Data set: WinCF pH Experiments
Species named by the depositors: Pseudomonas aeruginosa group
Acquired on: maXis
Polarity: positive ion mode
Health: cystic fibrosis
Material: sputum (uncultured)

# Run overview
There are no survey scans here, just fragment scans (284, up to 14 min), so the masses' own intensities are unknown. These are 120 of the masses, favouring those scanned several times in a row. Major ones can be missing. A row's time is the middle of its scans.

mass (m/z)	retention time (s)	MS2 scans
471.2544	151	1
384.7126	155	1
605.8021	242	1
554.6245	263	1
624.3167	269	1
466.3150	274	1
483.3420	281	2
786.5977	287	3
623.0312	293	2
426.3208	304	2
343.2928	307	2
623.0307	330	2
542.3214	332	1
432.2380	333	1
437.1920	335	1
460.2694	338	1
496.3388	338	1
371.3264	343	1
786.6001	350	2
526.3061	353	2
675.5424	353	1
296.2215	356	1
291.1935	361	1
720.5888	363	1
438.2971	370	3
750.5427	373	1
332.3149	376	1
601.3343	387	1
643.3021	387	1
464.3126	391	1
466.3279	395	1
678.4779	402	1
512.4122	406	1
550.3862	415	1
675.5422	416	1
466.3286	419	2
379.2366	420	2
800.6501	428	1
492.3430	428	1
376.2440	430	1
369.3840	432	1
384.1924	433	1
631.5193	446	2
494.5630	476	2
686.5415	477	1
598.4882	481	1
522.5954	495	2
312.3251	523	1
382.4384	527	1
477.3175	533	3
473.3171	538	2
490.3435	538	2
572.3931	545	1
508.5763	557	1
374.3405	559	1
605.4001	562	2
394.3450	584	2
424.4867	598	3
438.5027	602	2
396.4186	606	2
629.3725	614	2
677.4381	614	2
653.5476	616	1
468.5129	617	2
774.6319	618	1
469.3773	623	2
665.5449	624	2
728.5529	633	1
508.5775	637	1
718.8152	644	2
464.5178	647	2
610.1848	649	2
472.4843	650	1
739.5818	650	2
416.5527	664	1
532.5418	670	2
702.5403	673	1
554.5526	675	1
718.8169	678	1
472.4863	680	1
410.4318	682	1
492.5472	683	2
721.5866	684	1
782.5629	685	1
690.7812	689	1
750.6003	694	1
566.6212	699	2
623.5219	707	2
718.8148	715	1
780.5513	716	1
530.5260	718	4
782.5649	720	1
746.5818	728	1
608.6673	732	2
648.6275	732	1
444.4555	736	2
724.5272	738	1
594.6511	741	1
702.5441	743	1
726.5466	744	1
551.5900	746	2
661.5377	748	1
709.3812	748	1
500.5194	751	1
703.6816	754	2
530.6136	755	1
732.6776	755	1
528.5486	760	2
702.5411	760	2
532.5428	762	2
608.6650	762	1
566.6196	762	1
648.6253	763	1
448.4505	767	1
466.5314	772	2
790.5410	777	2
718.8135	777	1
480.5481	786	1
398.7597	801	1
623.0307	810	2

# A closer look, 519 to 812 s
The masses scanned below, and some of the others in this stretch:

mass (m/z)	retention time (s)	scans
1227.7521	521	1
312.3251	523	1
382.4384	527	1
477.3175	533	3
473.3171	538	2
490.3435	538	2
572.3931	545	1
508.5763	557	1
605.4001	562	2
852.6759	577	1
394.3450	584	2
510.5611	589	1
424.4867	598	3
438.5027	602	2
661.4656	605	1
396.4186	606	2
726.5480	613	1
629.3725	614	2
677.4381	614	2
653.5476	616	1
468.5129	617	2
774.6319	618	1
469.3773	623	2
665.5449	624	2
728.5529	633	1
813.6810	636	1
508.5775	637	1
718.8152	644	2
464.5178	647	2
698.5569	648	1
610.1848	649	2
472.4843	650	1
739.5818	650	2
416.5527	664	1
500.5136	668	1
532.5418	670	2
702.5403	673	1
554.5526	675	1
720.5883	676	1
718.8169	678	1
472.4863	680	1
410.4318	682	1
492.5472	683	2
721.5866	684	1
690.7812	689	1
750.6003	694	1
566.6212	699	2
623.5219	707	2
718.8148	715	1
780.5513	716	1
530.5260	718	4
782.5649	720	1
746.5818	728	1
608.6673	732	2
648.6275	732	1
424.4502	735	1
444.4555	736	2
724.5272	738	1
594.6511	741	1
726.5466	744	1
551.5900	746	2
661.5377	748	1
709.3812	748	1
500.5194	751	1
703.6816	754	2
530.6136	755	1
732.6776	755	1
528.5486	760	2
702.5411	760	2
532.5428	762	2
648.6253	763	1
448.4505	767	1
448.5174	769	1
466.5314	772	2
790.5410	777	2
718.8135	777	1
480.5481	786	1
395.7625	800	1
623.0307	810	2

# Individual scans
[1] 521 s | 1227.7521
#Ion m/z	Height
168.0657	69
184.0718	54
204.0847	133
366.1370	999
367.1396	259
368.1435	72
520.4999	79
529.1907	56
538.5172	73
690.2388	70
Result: Best ion formula, uncertain: C60H111N2O23+.
Fragment ions:
  366.1370 C14H24NO10+
  168.0657 C8H10NO3+
Structure candidates for C60H110N2O23 [M+H]+, most likely first:
  9% Gb4Cer d18:1/16:0, CCCCCCCCCCCCCC=CC(O)C(COC1OC(CO)C(OC2OC(CO)C(OC3OC(CO)C(O)C(OC4OC(CO)C(O)C(O)C4NC(C)=O)C3O)C(O)C2O)C(O)C1O)NC(=O)CCCCCCCCCCCCCCC
  8% GA1 d18:1/16:0, CCCCCCCCCCCCCC=CC(O)C(COC1OC(CO)C(OC2OC(CO)C(OC3OC(CO)C(O)C(OC4OC(CO)C(O)C(O)C4O)C3NC(C)=O)C(O)C2O)C(O)C1O)NC(=O)CCCCCCCCCCCCCCC
  7% GA1 d18:0/32:6, CCCCCCCCCC=CCCCCC(=O)NC(COC1OC(CO)C(OC2OC(CO)C(OC3OC(CO)C(O)C(OC4OC(CO)C(O)C(O)C4O)C3NC(C)=O)C(O)C2O)C(O)C1O)C(O)CCCCCCCCCCCCCCC
  7% GA1 d18:0/28:5, CCCCCCC=CCCCCCCCC(=O)NC(COC1OC(CO)C(OC2OC(CO)C(OC3OC(CO)C(O)C(OC4OC(CO)C(O)C(O)C4O)C3NC(C)=O)C(O)C2O)C(O)C1O)C(O)CCCCCCCCCCCCCCC
  5% GA1 d20:0/14:1, CCCCC=CCCCCCCCC(=O)NC(COC1OC(CO)C(OC2OC(CO)C(OC3OC(CO)C(O)C(OC4OC(CO)C(O)C(O)C4O)C3NC(C)=O)C(O)C2O)C(O)C1O)C(O)CCCCCCCCCCCCCCCCC
  64% not listed

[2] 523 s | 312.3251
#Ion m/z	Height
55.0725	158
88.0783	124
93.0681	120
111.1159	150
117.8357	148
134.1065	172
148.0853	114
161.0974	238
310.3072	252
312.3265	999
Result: Best ion formula, uncertain: C20H42NO+. A better scan would help confirm this.

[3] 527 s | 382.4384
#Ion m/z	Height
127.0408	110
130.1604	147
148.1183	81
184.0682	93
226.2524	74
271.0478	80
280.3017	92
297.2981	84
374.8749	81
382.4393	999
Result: Best ion formula, uncertain: C26H56N+. A better scan would help confirm this.

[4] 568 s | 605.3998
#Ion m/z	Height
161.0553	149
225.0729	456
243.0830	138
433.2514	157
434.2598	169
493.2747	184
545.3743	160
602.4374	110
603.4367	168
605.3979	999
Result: Best ion formula, uncertain: C33H58NaO8+. Another ion of the same compound would help confirm this.

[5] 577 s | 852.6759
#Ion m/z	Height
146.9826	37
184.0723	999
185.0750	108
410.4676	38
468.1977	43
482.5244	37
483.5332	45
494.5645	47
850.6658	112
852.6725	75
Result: Best ion formula, uncertain: C50H93NO7P+. The selected precursor is its M+2 isotope peak.

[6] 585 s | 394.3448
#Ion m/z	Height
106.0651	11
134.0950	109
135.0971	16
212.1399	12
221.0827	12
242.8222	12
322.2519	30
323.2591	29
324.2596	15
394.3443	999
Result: Best ion formula, uncertain: C28H44N+.

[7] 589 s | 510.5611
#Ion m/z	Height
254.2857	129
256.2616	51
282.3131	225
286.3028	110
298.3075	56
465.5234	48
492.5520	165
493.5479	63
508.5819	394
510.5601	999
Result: Best ion formula, uncertain: C34H72NO+.

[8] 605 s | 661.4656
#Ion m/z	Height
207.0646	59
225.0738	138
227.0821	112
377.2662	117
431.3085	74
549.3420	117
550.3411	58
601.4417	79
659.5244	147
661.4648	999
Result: Best ion formula, uncertain: C37H66NaO8+.

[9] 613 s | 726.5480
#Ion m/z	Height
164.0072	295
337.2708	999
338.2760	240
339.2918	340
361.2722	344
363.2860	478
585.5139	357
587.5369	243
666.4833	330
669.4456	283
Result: Unassigned.

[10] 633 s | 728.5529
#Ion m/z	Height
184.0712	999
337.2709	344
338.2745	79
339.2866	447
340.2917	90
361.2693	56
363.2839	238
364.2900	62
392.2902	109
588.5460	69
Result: Best ion formula, uncertain: C39H80NNaO7P+. Another ion of the same compound would help confirm this.
Fragment ions:
  588.5460 C35H75NO3P+
  339.2866 C19H40NaO3+
  337.2709 C19H38NaO3+

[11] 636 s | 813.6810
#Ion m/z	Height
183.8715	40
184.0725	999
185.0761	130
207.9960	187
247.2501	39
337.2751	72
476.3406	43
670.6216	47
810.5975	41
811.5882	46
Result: [M+H]+ of SM 42:2;O2, C47H93N2O6P (rule-based lipid annotation).

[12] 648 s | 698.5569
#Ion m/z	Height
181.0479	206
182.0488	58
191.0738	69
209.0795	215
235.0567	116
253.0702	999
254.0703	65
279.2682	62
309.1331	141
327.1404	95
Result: Best ion formula, uncertain: C40H76NO8+.
Fragment ions:
  309.1331 C16H21O6+
  279.2682 C19H35O+
  253.0702 C12H13O6+
  209.0795 C11H13O4+

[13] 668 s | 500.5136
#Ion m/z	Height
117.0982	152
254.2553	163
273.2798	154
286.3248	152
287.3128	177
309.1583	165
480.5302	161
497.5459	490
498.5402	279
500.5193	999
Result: Unknown.

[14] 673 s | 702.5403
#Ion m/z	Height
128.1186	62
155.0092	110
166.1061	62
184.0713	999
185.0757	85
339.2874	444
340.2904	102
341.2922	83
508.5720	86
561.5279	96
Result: Best ion formula, uncertain: C39H77NO7P+. A better scan would help confirm this.

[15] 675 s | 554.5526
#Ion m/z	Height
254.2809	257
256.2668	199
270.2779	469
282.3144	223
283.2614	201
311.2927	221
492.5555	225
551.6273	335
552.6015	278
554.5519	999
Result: Best ion formula, uncertain: C35H72NO3+. A better scan would help confirm this. Some main peaks are unassigned, so the spectrum may be mixed.

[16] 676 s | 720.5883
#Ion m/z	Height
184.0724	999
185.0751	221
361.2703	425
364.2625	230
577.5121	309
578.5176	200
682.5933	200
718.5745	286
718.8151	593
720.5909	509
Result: Lipid: PC O-32:0 (C40H82NO7P, [M+H]+). Only the total of carbons and double bonds is known.

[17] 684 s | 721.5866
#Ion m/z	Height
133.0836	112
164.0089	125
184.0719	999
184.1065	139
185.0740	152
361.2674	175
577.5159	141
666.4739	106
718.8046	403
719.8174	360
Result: Tentatively the lipid PC O-31:1 (C39H78NO7P, [M+NH4]+).

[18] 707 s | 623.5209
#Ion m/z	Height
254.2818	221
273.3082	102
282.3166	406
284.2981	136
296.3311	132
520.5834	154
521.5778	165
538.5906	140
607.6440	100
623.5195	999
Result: Unknown.

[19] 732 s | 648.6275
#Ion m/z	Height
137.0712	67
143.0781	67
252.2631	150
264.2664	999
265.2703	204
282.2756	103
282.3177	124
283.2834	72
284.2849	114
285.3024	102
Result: The ion is C42H82NO3+. A better scan would help confirm this.

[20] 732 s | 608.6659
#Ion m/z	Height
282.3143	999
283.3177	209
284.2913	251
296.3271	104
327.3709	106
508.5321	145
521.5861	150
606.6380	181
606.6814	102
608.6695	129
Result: Best ion formula, uncertain: C41H86NO+. A better scan would help confirm this.

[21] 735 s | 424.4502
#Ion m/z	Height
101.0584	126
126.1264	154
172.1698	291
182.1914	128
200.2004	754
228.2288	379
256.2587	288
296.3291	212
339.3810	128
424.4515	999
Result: Best ion formula, uncertain: C28H58NO+. A better scan would help confirm this.

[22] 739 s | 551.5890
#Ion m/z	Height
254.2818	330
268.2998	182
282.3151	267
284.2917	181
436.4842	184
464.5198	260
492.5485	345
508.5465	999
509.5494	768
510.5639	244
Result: Best ion formula, uncertain: C36H75N2O+. Another ion of the same compound would help confirm this.
Fragment ions:
  508.5465 C34H70NO+ (C2H5N lost)
  492.5485 C34H70N+ (C2H5NO lost)
  464.5198 C32H66N+ (C4H9NO lost)
  282.3151 C19H40N+
  268.2998 C18H38N+

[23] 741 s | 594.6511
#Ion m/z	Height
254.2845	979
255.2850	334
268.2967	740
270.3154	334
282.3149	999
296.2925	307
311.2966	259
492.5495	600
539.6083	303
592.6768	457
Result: Unknown.

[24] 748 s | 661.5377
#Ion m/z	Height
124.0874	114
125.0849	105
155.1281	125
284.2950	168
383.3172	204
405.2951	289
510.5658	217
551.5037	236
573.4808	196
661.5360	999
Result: Best ion formula, uncertain: C39H74NaO6+.

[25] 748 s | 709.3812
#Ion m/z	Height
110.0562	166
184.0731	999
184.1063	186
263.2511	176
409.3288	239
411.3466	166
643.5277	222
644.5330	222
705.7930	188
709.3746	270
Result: Unassigned.

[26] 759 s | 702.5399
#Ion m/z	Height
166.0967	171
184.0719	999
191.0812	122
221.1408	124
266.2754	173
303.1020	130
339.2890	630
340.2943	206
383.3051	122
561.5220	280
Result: Best ion formula, uncertain: C39H77NO7P+. A better scan would help confirm this.
Fragment ions:
  561.5220 C37H69O3+
  339.2890 C21H39O3+

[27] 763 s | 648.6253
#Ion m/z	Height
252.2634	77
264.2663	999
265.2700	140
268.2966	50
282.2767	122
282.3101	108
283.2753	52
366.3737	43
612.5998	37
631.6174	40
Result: Fragments are those of a ceramide. Mass fits Cer 18:1;O2/24:1, C42H81NO3, as [M+H]+. Double-bond positions are not determined.
Fragment ions:
  366.3737 C24H48NO+

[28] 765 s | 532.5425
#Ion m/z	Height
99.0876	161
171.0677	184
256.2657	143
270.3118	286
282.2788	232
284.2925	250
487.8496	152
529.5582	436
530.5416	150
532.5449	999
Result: Best ion formula, uncertain: C36H70NO+. A better scan would help confirm this. Some main peaks are unassigned, so the spectrum may be mixed.

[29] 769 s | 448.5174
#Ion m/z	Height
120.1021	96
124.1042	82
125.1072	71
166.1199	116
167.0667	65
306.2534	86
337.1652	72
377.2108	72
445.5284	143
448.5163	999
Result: By mass alone: 125.1072 C7H13N2+, 120.1021 C5H14NO2+.

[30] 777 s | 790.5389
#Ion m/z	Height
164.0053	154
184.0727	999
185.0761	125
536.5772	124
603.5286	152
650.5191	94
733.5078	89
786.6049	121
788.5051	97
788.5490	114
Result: Best ion formula, uncertain: C45H77NO8P+. Likely class: Glycerophospholipids.

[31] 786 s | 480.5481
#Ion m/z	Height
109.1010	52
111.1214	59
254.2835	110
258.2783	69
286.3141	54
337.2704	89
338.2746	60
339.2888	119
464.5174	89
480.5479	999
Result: By mass alone: 109.1010 C8H13+.

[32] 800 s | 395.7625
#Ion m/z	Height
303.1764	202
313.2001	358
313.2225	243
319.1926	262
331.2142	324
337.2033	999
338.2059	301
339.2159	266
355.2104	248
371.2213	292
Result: Unknown.

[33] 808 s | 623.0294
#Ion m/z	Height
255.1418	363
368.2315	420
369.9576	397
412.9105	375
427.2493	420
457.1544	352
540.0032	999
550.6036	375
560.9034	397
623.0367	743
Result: No annotation.

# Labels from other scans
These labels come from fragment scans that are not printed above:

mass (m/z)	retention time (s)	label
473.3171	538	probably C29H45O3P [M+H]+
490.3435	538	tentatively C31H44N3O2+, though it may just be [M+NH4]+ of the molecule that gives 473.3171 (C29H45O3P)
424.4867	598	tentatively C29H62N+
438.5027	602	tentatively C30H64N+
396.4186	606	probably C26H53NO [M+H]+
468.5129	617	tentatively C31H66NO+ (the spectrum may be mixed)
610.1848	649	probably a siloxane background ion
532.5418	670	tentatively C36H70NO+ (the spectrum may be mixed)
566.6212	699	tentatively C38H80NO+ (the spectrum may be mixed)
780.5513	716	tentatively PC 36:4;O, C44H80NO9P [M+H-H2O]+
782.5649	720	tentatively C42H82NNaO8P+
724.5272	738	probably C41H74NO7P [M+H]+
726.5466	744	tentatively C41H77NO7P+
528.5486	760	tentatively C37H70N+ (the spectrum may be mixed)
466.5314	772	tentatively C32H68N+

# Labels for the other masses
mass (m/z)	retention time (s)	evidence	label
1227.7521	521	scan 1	tentatively C60H111N2O23+
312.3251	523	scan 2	tentatively C20H42NO+
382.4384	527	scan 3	tentatively C26H56N+
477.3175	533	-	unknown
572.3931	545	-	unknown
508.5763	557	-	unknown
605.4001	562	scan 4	tentatively C33H58NaO8+
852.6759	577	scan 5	perhaps an isotope peak of C50H93NO7P+
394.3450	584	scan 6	tentatively C28H44N+
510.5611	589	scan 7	tentatively C34H72NO+
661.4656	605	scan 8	tentatively C37H66NaO8+
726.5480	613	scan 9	unknown
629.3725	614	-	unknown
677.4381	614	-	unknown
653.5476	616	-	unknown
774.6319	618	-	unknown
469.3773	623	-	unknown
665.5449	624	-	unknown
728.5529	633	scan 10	tentatively C39H80NNaO7P+
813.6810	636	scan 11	SM 42:2;O2, C47H93N2O6P [M+H]+
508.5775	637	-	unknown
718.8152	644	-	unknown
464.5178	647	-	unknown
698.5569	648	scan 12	tentatively C40H76NO8+
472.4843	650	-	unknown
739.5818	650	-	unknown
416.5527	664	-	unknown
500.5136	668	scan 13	unknown
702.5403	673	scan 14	tentatively C39H77NO7P+
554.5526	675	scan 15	tentatively C35H72NO3+ (the spectrum may be mixed)
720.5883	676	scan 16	PC O-32:0, C40H82NO7P [M+H]+
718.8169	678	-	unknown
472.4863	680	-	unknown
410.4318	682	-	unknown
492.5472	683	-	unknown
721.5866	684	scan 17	tentatively PC O-31:1, C39H78NO7P [M+NH4]+
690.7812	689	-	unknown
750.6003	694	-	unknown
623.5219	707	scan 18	unknown
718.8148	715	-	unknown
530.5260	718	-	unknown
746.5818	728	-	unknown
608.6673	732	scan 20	tentatively C41H86NO+
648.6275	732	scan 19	probably C42H82NO3+
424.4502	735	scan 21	tentatively C28H58NO+
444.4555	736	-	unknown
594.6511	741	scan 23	unknown
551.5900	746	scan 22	tentatively C36H75N2O+
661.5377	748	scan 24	tentatively C39H74NaO6+
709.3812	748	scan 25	unknown
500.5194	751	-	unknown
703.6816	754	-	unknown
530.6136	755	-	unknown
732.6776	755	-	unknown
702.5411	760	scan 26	tentatively C39H77NO7P+
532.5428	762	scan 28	tentatively C36H70NO+ (the spectrum may be mixed)
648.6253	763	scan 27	Cer 18:1;O2/24:1, C42H81NO3 [M+H]+
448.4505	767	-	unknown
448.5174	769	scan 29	unknown
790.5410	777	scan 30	tentatively C45H77NO8P+
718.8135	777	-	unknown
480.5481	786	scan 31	unknown
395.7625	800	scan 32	unknown
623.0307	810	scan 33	unknown